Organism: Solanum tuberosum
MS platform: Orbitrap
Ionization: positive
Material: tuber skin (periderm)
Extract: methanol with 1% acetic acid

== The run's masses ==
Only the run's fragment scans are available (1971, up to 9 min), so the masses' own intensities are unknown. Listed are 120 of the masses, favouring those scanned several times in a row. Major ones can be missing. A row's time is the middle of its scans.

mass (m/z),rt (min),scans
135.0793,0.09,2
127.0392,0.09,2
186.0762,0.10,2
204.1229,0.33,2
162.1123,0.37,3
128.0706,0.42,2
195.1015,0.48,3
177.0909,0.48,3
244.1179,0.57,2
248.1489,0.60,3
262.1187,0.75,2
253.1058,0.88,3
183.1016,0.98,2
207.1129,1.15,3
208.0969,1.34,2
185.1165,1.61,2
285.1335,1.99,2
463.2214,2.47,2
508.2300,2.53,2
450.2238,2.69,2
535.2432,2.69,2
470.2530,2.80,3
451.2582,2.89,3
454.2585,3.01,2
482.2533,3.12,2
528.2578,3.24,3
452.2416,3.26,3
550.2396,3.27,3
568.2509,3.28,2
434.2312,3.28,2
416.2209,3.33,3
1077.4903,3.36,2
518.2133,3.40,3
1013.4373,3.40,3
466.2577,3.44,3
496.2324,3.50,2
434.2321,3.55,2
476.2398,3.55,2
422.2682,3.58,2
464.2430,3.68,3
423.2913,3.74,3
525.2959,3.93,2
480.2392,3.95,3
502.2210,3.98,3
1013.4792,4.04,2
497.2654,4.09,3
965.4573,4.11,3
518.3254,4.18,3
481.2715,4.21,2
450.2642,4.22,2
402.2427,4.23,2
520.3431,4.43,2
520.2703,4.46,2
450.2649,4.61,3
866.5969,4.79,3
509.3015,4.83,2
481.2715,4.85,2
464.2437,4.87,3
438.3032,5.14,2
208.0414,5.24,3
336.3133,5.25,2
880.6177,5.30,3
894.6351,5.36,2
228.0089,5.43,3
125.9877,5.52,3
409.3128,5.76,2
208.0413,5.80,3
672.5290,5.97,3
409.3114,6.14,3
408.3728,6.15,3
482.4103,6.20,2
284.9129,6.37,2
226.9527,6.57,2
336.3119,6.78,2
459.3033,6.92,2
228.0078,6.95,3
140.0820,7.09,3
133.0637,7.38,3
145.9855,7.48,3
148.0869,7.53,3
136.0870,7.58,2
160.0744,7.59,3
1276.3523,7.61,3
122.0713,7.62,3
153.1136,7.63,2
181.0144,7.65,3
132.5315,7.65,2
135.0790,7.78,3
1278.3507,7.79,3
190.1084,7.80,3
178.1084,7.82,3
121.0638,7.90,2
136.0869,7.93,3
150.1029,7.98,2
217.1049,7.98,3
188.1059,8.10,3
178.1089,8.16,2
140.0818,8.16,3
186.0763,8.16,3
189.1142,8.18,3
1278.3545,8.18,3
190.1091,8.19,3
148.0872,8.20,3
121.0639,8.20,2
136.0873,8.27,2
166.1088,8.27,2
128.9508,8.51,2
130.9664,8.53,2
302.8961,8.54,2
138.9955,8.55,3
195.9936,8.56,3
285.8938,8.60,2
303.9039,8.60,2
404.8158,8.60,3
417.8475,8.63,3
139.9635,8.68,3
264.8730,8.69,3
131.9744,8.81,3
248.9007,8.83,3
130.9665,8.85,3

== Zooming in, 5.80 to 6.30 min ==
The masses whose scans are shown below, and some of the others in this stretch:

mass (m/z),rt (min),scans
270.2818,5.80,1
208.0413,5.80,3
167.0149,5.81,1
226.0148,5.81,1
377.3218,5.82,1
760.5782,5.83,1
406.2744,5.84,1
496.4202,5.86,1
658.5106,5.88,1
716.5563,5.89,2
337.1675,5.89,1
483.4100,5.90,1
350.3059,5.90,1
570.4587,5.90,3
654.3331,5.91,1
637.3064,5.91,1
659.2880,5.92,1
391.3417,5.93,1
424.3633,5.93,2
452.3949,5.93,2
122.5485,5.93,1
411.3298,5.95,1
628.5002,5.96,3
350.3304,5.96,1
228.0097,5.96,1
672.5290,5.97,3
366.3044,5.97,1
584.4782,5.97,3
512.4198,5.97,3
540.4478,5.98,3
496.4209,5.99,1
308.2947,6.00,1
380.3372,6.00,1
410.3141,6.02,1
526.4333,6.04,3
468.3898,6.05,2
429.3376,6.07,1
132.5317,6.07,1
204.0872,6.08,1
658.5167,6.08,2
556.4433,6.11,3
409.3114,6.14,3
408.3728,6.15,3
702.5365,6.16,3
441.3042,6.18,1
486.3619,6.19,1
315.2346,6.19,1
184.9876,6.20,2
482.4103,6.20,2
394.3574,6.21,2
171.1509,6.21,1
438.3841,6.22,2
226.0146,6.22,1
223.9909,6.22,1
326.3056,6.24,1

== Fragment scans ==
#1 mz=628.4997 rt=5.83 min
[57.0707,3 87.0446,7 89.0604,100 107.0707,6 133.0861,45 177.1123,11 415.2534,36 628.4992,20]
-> C32H70NO10+; most likely C32H66O10 as [M+NH4]+. No structure assigned. Confidence 0.93.
Chance of each structure for C32H66O10 [M+NH4]+:
  CCCCCCCCCCCCCCOCCOCCOCCOCCOCCOCCOCCOCCOCCO 0.50
  something else 0.50
Assigned peaks:
  628.4992: C32H70NO10+ (precursor)
  415.2534: C18H39O10+
  177.1123: C8H17O4+
  133.0861: C6H13O3+
  107.0707: C4H11O3+
  89.0604: C4H9O2+
  87.0446: C4H7O2+

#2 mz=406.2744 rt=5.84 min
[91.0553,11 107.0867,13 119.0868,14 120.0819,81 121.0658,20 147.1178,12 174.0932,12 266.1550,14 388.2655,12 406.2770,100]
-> Formula C27H35NO2 ([M+H]+), rings plus double bonds: 11. No structure assigned.
Assigned peaks:
  406.2770: C27H36NO2+ (precursor)
  388.2655: C27H34NO+ loss of H2O
  266.1550: C18H20NO+ loss of C9H16O
  147.1178: C11H15+
  121.0658: C8H9O+
  120.0819: C8H10N+
  119.0868: C9H11+
  107.0867: C8H11+
  91.0553: C7H7+

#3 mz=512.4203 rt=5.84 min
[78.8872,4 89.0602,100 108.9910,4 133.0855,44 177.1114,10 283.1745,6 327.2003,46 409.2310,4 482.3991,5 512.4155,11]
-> C26H58NO8+; most likely C26H54O8 as [M+NH4]+. No structure assigned. Confidence 0.96.
Assigned peaks:
  512.4155: C26H58NO8+ (precursor)
  327.2003: C14H31O8+ loss of C12H27N
  283.1745: C12H27O7+
  133.0855: C6H13O3+
  89.0602: C4H9O2+

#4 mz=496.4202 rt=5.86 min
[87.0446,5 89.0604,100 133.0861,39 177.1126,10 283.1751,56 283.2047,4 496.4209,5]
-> C26H58NO7+; most likely C26H54O7 as [M+NH4]+. No structure assigned. Confidence 0.91.
Assigned peaks:
  496.4209: C26H58NO7+ (precursor)
  283.1751: C12H27O7+
  87.0446: C4H7O2+

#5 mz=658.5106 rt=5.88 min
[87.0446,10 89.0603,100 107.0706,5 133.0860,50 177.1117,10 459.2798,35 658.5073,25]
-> C33H72NO11+; most likely C33H68O11 as [M+NH4]+. No structure assigned. Confidence 0.77.
Chance of each structure for C33H68O11 [M+NH4]+:
  C13-Alcohol-10-ethoxylate, CCCCCCCCCCCCCOCCOCCOCCOCCOCCOCCOCCOCCOCCOCCO 0.23
  CCCCCCCCCCCC(C)OCCOCCOCCOCCOCCOCCOCCOCCOCCOCCO 0.20
  CC(C)CCCCCCCCCCOCCOCCOCCOCCOCCOCCOCCOCCOCCOCCO 0.05
  something else 0.52
Assigned peaks:
  658.5073: C33H72NO11+ (precursor)
  459.2798: C20H43O11+ loss of C13H29N
  177.1117: C8H17O4+
  133.0860: C6H13O3+
  107.0706: C4H11O3+
  89.0603: C4H9O2+
  87.0446: C4H7O2+

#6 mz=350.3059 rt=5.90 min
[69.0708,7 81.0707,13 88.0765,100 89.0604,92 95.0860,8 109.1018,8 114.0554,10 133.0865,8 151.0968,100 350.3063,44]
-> Ion formula probably C22H40NO2+. Confidence 0.79.
Assigned peaks:
  350.3063: C22H40NO2+ (precursor)
  114.0554: C5H8NO2+
  109.1018: C8H13+
  95.0860: C7H11+
  88.0765: C4H10NO+
  81.0707: C6H9+
  69.0708: C5H9+

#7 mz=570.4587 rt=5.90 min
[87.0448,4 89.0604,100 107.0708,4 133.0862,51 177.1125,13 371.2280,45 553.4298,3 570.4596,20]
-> C29H64NO9+; most likely C29H60O9 as [M+NH4]+. No structure assigned. Confidence 0.95.
Chance of each structure for C29H60O9 [M+NH4]+:
  CCCCCCCCCCCC(C)OCCOCCOCCOCCOCCOCCOCCOCCO 0.26
  CCCCCCCCCCCCCOCCOCCOCCOCCOCCOCCOCCOCCO 0.14
  CCCCCCCCCCC(CC)OCCOCCOCCOCCOCCOCCOCCOCCO (in silico) 0.04
  CCCCCCC(CCCCCC)OCCOCCOCCOCCOCCOCCOCCOCCO (in silico) 0.03
  something else 0.53
Assigned peaks:
  570.4596: C29H64NO9+ (precursor)
  371.2280: C16H35O9+ loss of C13H29N
  177.1125: C8H17O4+
  133.0862: C6H13O3+
  107.0708: C4H11O3+
  89.0604: C4H9O2+

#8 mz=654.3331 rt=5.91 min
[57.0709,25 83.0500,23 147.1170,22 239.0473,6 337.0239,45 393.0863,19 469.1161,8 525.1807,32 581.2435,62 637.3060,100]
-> Tentatively CC(C)(C)c1ccc(OP2(=O)OCC3(CO2)COP(=O)(Oc2ccc(C(C)(C)C)cc2C(C)(C)C)OC3)c(C(C)(C)C)c1 (C33H50O8P2, [M+NH4]+). Confidence 0.65.
Chance of each structure for C33H50O8P2 [M+NH4]+:
  CC(C)(C)c1ccc(OP2(=O)OCC3(CO2)COP(=O)(Oc2ccc(C(C)(C)C)cc2C(C)(C)C)OC3)c(C(C)(C)C)c1 0.65
  something else 0.35
Assigned peaks:
  637.3060: C33H51O8P2+ loss of NH3
  581.2435: C29H43O8P2+ loss of C4H11N
  525.1807: C25H35O8P2+ loss of C8H19N
  469.1161: C21H27O8P2+ loss of C12H27N
  393.0863: C15H23O8P2+
  337.0239: C11H15O8P2+
  239.0473: C11H12O4P+
  147.1170: C11H15+
  83.0500: C5H7O+
  57.0709: C4H9+

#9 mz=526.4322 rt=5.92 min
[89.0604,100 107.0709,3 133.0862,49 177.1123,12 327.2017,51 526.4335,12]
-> C27H60NO8+; most likely C27H56O8 as [M+NH4]+. No structure assigned. Confidence 0.99.
Chance of each structure for C27H56O8 [M+NH4]+:
  CCCCCCCCCCCCCOCCOCCOCCOCCOCCOCCOCCO 0.19
  CCCCCCCCCCCC(C)OCCOCCOCCOCCOCCOCCOCCO (in silico) 0.10
  something else 0.71
Assigned peaks:
  526.4335: C27H60NO8+ (precursor)
  327.2017: C14H31O8+ loss of C13H29N

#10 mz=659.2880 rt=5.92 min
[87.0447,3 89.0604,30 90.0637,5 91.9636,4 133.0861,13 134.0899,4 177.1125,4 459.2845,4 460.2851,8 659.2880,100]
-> Comes out with scan 8, and together they fit one molecule, C33H50O8P2, as [M+NH4]+ there and [M+Na]+ here. Tentatively CC(C)(C)c1ccc(OP2(=O)OCC3(CO2)COP(=O)(Oc2ccc(C(C)(C)C)cc2C(C)(C)C)OC3)c(C(C)(C)C)c1 (C33H50O8P2, [M+Na]+). This ion alone may not settle the call. Confidence 0.60.
Assigned peaks:
  659.2880: C33H50NaO8P2+ (precursor)
  87.0447: C4H7O2+

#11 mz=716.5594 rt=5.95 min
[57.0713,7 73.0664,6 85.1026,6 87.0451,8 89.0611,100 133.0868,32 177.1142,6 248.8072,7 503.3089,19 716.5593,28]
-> Small ions: 133.0868 C6H13O3+, 87.0451 C4H7O2+. No formula scored well. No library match.

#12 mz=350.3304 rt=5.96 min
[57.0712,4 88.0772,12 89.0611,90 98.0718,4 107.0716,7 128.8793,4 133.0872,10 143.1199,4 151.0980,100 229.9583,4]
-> Small ions: 133.0872 C6H13O3+, 107.0716 C4H11O3+. No formula scored well. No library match.

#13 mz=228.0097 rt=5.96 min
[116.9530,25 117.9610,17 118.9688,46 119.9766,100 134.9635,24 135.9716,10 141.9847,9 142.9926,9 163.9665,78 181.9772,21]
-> Reads as inorganic or metal-containing ion. Confidence 0.80.

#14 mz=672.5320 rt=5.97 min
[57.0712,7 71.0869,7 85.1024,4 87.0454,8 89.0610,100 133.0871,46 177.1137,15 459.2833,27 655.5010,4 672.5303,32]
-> Small ions: 133.0871 C6H13O3+, 89.0610 C4H9O2+, 87.0454 C4H7O2+. No formula scored well. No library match.

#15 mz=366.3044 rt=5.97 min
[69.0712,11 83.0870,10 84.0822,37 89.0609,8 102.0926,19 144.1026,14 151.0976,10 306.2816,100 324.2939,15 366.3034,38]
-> Precursor loses C2H2O to 324.2939. Small ions: 102.0926 C5H12NO+, 89.0609 C4H9O2+. No formula scored well. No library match.

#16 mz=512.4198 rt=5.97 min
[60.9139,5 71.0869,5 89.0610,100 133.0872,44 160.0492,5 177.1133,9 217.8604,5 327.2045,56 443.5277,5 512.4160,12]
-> C26H58NO8+; most likely C26H54O8 as [M+NH4]+. No structure assigned. Confidence 0.95. Class: Organooxygen compounds.
Assigned peaks:
  512.4160: C26H58NO8+ (precursor)
  327.2045: C14H31O8+ loss of C12H27N
  177.1133: C8H17O4+
  133.0872: C6H13O3+
  89.0610: C4H9O2+

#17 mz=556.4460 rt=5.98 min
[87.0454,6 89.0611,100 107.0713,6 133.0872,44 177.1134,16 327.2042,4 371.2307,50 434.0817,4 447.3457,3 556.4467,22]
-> The ion is C28H62NO9+. Confidence 1.00.
Assigned peaks:
  556.4467: C28H62NO9+ (precursor)
  371.2307: C16H35O9+ loss of C12H27N
  327.2042: C14H31O8+
  177.1134: C8H17O4+
  133.0872: C6H13O3+
  107.0713: C4H11O3+

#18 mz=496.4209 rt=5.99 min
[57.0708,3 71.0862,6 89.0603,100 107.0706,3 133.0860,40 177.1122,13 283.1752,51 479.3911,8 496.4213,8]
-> C26H58NO7+; most likely C26H54O7 as [M+NH4]+. No structure assigned. Confidence 0.91.
Assigned peaks:
  496.4213: C26H58NO7+ (precursor)
  283.1752: C12H27O7+
  71.0862: C5H11+

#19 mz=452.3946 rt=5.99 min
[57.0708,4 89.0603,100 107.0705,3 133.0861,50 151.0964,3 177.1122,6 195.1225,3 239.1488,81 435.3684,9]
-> [M+NH4]+ of C24H50O6; probably CCCCCCCCCCCCCCOCCOCCOCCOCCOCCO or a near isomer. Confidence 0.75.
Assigned peaks:
  435.3684: C24H51O6+ loss of NH3
  239.1488: C10H23O6+
  57.0708: C4H9+

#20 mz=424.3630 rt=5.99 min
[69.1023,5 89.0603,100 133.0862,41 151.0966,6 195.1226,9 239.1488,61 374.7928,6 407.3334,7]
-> [M+NH4]+ of C22H46O6; probably Laureth-5, CCCCCCCCCCCCOCCOCCOCCOCCOCCO or a near isomer. Confidence 0.77.
Chance of each structure for C22H46O6 [M+NH4]+:
  Laureth-5, CCCCCCCCCCCCOCCOCCOCCOCCOCCO 0.48
  CCCCCCCCCCC(C)OCCOCCOCCOCCOCCO 0.17
  CCCCCCCCCC(CC)OCCOCCOCCOCCOCCO 0.09
  CCCCCCCC(CCCC)OCCOCCOCCOCCOCCO 0.04
  something else 0.22
Assigned peaks:
  239.1488: C10H23O6+ loss of C12H27N
  195.1226: C8H19O5+
  151.0966: C6H15O4+

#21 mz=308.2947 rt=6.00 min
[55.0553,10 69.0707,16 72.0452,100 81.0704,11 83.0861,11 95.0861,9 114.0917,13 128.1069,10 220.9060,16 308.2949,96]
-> The ion is C20H38NO+. Confidence 1.00.
Assigned peaks:
  308.2949: C20H38NO+ (precursor)
  128.1069: C7H14NO+ loss of C13H24
  114.0917: C6H12NO+ loss of C14H26
  95.0861: C7H11+
  83.0861: C6H11+
  81.0704: C6H9+
  72.0452: C3H6NO+
  69.0707: C5H9+
  55.0553: C4H7+

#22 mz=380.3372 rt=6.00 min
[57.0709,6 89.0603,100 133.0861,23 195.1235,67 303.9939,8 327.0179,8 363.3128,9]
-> Tentatively 3,6,9,12-Tetraoxatetracosan-1-ol, CCCCCCCCCCCCOCCOCCOCCOCCO or a related isomer (C20H42O5, [M+NH4]+). Confidence 0.67.
Assigned peaks:
  363.3128: C20H43O5+ loss of NH3
  195.1235: C8H19O5+ loss of C12H27N
  57.0709: C4H9+

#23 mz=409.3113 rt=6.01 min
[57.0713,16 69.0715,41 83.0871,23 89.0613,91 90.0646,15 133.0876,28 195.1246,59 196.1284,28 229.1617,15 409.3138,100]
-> Ion formula probably C28H41O2+. A better scan would help confirm this. Some main peaks are unassigned, so the spectrum may be mixed.

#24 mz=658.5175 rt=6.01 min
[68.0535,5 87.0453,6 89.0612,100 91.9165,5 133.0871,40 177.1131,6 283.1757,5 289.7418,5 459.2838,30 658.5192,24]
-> Small ions: 133.0871 C6H13O3+, 87.0453 C4H7O2+. No formula scored well. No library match.

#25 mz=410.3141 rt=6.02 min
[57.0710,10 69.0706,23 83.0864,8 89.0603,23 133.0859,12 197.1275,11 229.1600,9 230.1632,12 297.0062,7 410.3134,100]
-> Small ions: 89.0603 C4H9O2+, 83.0864 C6H11+, 69.0706 C5H9+, 57.0710 C4H9+. No formula scored well. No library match.

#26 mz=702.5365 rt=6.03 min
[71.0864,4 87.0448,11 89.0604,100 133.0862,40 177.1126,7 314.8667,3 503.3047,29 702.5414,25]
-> C35H76NO12+; most likely C35H72O12 as [M+NH4]+. No structure assigned. Confidence 0.87. Class: Organooxygen compounds.
Chance of each structure for C35H72O12 [M+NH4]+:
  CCCCCCCCCCCCCOCCOCCOCCOCCOCCOCCOCCOCCOCCOCCOCCO 0.46
  CC(C)CCCCCCCCCCOCCOCCOCCOCCOCCOCCOCCOCCOCCOCCOCCO 0.04
  something else 0.50
Assigned peaks:
  702.5414: C35H76NO12+ (precursor)
  503.3047: C22H47O12+ loss of C13H29N
  177.1126: C8H17O4+
  133.0862: C6H13O3+
  89.0604: C4H9O2+
  87.0448: C4H7O2+
  71.0864: C5H11+

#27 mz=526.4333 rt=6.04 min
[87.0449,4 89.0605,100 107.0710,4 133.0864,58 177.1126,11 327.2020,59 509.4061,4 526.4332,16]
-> C27H60NO8+; most likely C27H56O8 as [M+NH4]+. No structure assigned. Confidence 0.99. Class: Organooxygen compounds.
Chance of each structure for C27H56O8 [M+NH4]+:
  CCCCCCCCCCCCCOCCOCCOCCOCCOCCOCCOCCO 0.19
  CCCCCCCCCCCC(C)OCCOCCOCCOCCOCCOCCOCCO (in silico) 0.10
  something else 0.71
Assigned peaks:
  526.4332: C27H60NO8+ (precursor)
  509.4061: C27H57O8+ loss of NH3
  327.2020: C14H31O8+ loss of C13H29N

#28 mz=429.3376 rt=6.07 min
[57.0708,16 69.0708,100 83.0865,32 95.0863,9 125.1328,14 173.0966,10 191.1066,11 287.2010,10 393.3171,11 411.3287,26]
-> Formula C28H44O3, ion [M+H]+. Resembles Ergosterol peroxide (CC(C)C(C)C=CC(C)C1CCC2C1(C)CCC1C23C=CC2(CC(O)CCC12C)OO3) but not peak for peak; possibly an isomer.
Assigned peaks:
  411.3287: C28H43O2+ loss of H2O
  393.3171: C28H41O+ loss of 2 H2O
  287.2010: C19H27O2+ loss of C9H18O
  125.1328: C9H17+
  95.0863: C7H11+
  83.0865: C6H11+
  69.0708: C5H9+
  57.0708: C4H9+

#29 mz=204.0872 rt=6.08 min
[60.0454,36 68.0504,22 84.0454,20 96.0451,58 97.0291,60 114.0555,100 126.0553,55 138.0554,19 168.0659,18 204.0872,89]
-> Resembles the [M+H-H2O]+ spectrum of Glucosamine (NC1C(O)OC(CO)C(O)C1O, m/z 162.0761); the precursor differs by +C2H2O. Ion formula C8H14NO5+. Treat the relationship as a lead only.
Assigned peaks:
  204.0872: C8H14NO5+ (precursor)
  168.0659: C8H10NO3+ loss of 2 H2O
  138.0554: C7H8NO2+
  126.0553: C6H8NO2+ loss of C2H6O3
  114.0555: C5H8NO2+ loss of C3H6O3
  97.0291: C5H5O2+ loss of C3H9NO3
  96.0451: C5H6NO+ loss of C3H8O4
  84.0454: C4H6NO+ loss of C4H8O4
  68.0504: C4H6N+ loss of C4H8O5
  60.0454: C2H6NO+ loss of C6H8O4

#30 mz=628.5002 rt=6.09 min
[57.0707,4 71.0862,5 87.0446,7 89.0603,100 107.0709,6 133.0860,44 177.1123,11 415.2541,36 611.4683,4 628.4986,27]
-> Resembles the [M+NH4]+ spectrum of Polidocanol (CCCCCCCCCCCCOCCOCCOCCOCCOCCOCCOCCOCCOCCO, m/z 600.4681); the precursor differs by +C2H4. That gives C32H66O10 ([M+NH4]+). The link is tentative.
Assigned peaks:
  628.4986: C32H70NO10+ (precursor)
  415.2541: C18H39O10+
  177.1123: C8H17O4+
  133.0860: C6H13O3+
  107.0709: C4H11O3+
  89.0603: C4H9O2+
  87.0446: C4H7O2+
  71.0862: C5H11+
  57.0707: C4H9+

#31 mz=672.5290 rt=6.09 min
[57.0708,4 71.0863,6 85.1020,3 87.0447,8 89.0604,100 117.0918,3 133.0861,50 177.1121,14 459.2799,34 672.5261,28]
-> C34H74NO11+; most likely C34H70O11 as [M+NH4]+. No structure assigned. Confidence 0.91.
Chance of each structure for C34H70O11 [M+NH4]+:
  CCCCCCCCCCCCCCOCCOCCOCCOCCOCCOCCOCCOCCOCCOCCO 0.28
  CCCCCCCCCCCCC(C)OCCOCCOCCOCCOCCOCCOCCOCCOCCOCCO (in silico) 0.05
  something else 0.67
Assigned peaks:
  672.5261: C34H74NO11+ (precursor)
  459.2799: C20H43O11+
  177.1121: C8H17O4+
  133.0861: C6H13O3+
  89.0604: C4H9O2+
  87.0447: C4H7O2+
  71.0863: C5H11+
  57.0708: C4H9+

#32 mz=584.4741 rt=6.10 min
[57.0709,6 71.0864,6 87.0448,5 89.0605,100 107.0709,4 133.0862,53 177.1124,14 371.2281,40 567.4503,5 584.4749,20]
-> Tentatively CCCCCCCCCCCCCCOCCOCCOCCOCCOCCOCCOCCOCCO or a related isomer (C30H62O9, [M+NH4]+). Confidence 0.63.
Assigned peaks:
  584.4749: C30H66NO9+ (precursor)
  567.4503: C30H63O9+ loss of NH3
  371.2281: C16H35O9+
  177.1124: C8H17O4+
  133.0862: C6H13O3+
  89.0605: C4H9O2+
  87.0448: C4H7O2+
  71.0864: C5H11+
  57.0709: C4H9+

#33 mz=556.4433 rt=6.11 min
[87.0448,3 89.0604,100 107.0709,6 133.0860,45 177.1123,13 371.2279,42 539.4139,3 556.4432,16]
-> [M+NH4]+ of C28H58O9; probably Octaethylene glycol monododecyl ether, CCCCCCCCCCCCOCCOCCOCCOCCOCCOCCOCCOCCO or a near isomer. Confidence 0.74. Class: Organooxygen compounds.
Assigned peaks:
  556.4432: C28H62NO9+ (precursor)
  371.2279: C16H35O9+ loss of C12H27N
  177.1123: C8H17O4+
  133.0860: C6H13O3+
  107.0709: C4H11O3+
  89.0604: C4H9O2+

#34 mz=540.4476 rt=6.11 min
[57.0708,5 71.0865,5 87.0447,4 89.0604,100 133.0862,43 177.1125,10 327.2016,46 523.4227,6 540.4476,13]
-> Tentatively CCCCCCCCCCCCCCOCCOCCOCCOCCOCCOCCOCCO or a related isomer (C28H58O8, [M+NH4]+). Confidence 0.61.
Assigned peaks:
  540.4476: C28H62NO8+ (precursor)
  523.4227: C28H59O8+ loss of NH3
  327.2016: C14H31O8+
  71.0865: C5H11+
  57.0708: C4H9+

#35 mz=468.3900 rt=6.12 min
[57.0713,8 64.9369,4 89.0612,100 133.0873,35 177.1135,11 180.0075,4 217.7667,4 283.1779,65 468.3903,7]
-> C24H54NO7+; most likely C24H50O7 as [M+NH4]+. No structure assigned.

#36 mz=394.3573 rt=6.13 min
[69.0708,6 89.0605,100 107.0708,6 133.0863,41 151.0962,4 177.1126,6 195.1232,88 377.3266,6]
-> Small ions: 107.0708 C4H11O3+, 89.0605 C4H9O2+, 69.0708 C5H9+. No formula scored well. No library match.

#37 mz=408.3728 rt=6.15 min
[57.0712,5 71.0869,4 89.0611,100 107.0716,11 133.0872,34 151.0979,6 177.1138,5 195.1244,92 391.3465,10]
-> Small ions: 133.0872 C6H13O3+, 107.0716 C4H11O3+. No formula scored well. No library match.

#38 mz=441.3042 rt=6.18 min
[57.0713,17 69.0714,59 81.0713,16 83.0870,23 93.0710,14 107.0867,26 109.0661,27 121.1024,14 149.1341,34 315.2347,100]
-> Small ions: 121.1024 C9H13+, 109.0661 C7H9O+, 107.0867 C8H11+, 93.0710 C7H9+. No formula scored well. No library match.

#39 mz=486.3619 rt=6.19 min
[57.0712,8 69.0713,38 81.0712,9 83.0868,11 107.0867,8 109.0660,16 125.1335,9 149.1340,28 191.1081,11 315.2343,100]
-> Small ions: 149.1340 C11H17+, 125.1335 C9H17+, 109.0660 C7H9O+, 107.0867 C8H11+, 83.0868 C6H11+. No formula scored well. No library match.

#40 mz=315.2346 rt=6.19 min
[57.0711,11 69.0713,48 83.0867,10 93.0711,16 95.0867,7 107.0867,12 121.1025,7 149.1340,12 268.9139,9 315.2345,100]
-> Small ions: 149.1340 C11H17+, 121.1025 C9H13+, 107.0867 C8H11+, 95.0867 C7H11+, 93.0711 C7H9+, 83.0867 C6H11+. No formula scored well. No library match.

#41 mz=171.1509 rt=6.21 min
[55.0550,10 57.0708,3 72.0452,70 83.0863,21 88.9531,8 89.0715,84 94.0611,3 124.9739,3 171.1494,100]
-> Small ions: 89.0715 C3H9N2O+, 83.0863 C6H11+, 72.0452 C3H6NO+, 55.0550 C4H7+. No formula scored well. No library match.

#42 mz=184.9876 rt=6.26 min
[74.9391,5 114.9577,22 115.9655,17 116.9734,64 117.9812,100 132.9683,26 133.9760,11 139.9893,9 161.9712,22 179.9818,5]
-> Reads as inorganic or metal-containing ion. Confidence 0.80.

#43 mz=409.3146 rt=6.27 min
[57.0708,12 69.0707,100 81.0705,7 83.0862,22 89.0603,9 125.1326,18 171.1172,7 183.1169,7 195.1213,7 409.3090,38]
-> Small ions: 171.1172 C13H15+, 125.1326 C9H17+, 89.0603 C4H9O2+, 83.0862 C6H11+, 81.0705 C6H9+, 69.0707 C5H9+, 57.0708 C4H9+. Ranked ion formulas (unconfirmed): C21H45O7+, score 0.30. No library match.

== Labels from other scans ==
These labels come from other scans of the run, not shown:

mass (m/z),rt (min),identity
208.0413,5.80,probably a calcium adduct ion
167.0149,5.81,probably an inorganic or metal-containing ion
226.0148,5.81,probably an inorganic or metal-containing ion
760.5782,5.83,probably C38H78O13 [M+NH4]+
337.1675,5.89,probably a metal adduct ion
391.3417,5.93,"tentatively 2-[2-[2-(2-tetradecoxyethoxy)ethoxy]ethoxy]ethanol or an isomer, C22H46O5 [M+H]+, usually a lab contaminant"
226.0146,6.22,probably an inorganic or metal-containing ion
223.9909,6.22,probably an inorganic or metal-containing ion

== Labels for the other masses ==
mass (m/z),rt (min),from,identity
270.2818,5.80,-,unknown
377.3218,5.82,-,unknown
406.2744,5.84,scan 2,probably C27H35NO2 [M+H]+
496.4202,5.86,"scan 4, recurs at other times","probably C26H54O7 [M+NH4]+ (perhaps background, or a peak's tail)"
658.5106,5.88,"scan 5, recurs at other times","probably C33H68O11 [M+NH4]+ (perhaps background, or a peak's tail)"
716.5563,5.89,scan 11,unknown
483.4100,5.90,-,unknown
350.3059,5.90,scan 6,tentatively C22H40NO2+
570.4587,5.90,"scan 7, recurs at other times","probably C29H60O9 [M+NH4]+ (perhaps background, or a peak's tail)"
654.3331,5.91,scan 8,"tentatively CC(C)(C)c1ccc(OP2(=O)OCC3(CO2)COP(=O)(Oc2ccc(C(C)(C)C)cc2C(C)(C)C)OC3)c(C(C)(C)C)c1, C33H50O8P2 [M+NH4]+, usually a lab contaminant"
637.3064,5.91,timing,"probably [M+H]+ of the molecule that gives 654.3331 (C33H50O8P2), usually a lab contaminant"
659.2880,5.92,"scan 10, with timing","probably [M+Na]+ of the molecule that gives 654.3331 (C33H50O8P2), usually a lab contaminant"
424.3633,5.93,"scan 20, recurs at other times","likely Laureth-5 or an isomer, C22H46O6 [M+NH4]+, usually a lab contaminant (perhaps background, or a peak's tail)"
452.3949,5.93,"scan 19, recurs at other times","likely CCCCCCCCCCCCCCOCCOCCOCCOCCOCCO or an isomer, C24H50O6 [M+NH4]+, usually a lab contaminant (perhaps background, or a peak's tail)"
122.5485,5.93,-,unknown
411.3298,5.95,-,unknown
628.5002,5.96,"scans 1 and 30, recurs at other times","probably C32H66O10 [M+NH4]+ (perhaps background, or a peak's tail)"
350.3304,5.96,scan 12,unknown
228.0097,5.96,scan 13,probably an inorganic or metal-containing ion
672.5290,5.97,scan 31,probably C34H70O11 [M+NH4]+
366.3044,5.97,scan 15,unknown
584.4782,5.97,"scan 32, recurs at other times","tentatively CCCCCCCCCCCCCCOCCOCCOCCOCCOCCOCCOCCOCCO or an isomer, C30H62O9 [M+NH4]+, usually a lab contaminant (perhaps background, or a peak's tail)"
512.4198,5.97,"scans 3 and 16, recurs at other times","probably C26H54O8 [M+NH4]+ (perhaps background, or a peak's tail)"
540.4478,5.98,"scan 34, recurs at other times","tentatively CCCCCCCCCCCCCCOCCOCCOCCOCCOCCOCCOCCO or an isomer, C28H58O8 [M+NH4]+, usually a lab contaminant (perhaps background, or a peak's tail)"
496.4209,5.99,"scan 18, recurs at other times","probably C26H54O7 [M+NH4]+ (perhaps background, or a peak's tail)"
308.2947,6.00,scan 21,C20H38NO+
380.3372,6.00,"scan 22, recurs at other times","tentatively 3,6,9,12-Tetraoxatetracosan-1-ol or an isomer, C20H42O5 [M+NH4]+, usually a lab contaminant (perhaps background, or a peak's tail)"
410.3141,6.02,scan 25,unknown
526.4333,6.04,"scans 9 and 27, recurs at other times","probably C27H56O8 [M+NH4]+ (perhaps background, or a peak's tail)"
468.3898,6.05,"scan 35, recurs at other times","probably C24H50O7 [M+NH4]+ (perhaps background, or a peak's tail)"
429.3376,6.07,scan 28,"tentatively Ergosterol peroxide or an isomer, C28H44O3 [M+H]+"
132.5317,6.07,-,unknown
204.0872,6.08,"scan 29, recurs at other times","C8H14NO5+ (perhaps background, or a peak's tail)"
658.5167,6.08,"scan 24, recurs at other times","unknown (perhaps background, or a peak's tail)"
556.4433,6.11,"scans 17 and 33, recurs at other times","likely Octaethylene glycol monododecyl ether or an isomer, C28H58O9 [M+NH4]+, usually a lab contaminant (perhaps background, or a peak's tail)"
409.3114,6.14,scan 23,tentatively C28H41O2+ (the spectrum may be mixed)
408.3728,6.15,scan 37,unknown
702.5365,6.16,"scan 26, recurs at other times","probably C35H72O12 [M+NH4]+ (perhaps background, or a peak's tail)"
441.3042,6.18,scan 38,unknown
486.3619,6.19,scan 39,unknown
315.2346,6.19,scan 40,unknown
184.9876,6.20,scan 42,probably an inorganic or metal-containing ion
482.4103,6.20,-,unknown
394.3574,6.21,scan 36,unknown
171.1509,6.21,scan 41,unknown
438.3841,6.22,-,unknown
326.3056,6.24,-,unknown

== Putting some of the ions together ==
- At 5.91 min, 3 masses probably come from one molecule, tentatively CC(C)(C)c1ccc(OP2(=O)OCC3(CO2)COP(=O)(Oc2ccc(C(C)(C)C)cc2C(C)(C)C)OC3)c(C(C)(C)C)c1 (C33H50O8P2), usually a lab contaminant: 654.3331 [M+NH4]+, 637.3064 [M+H]+ and 659.2880 [M+Na]+.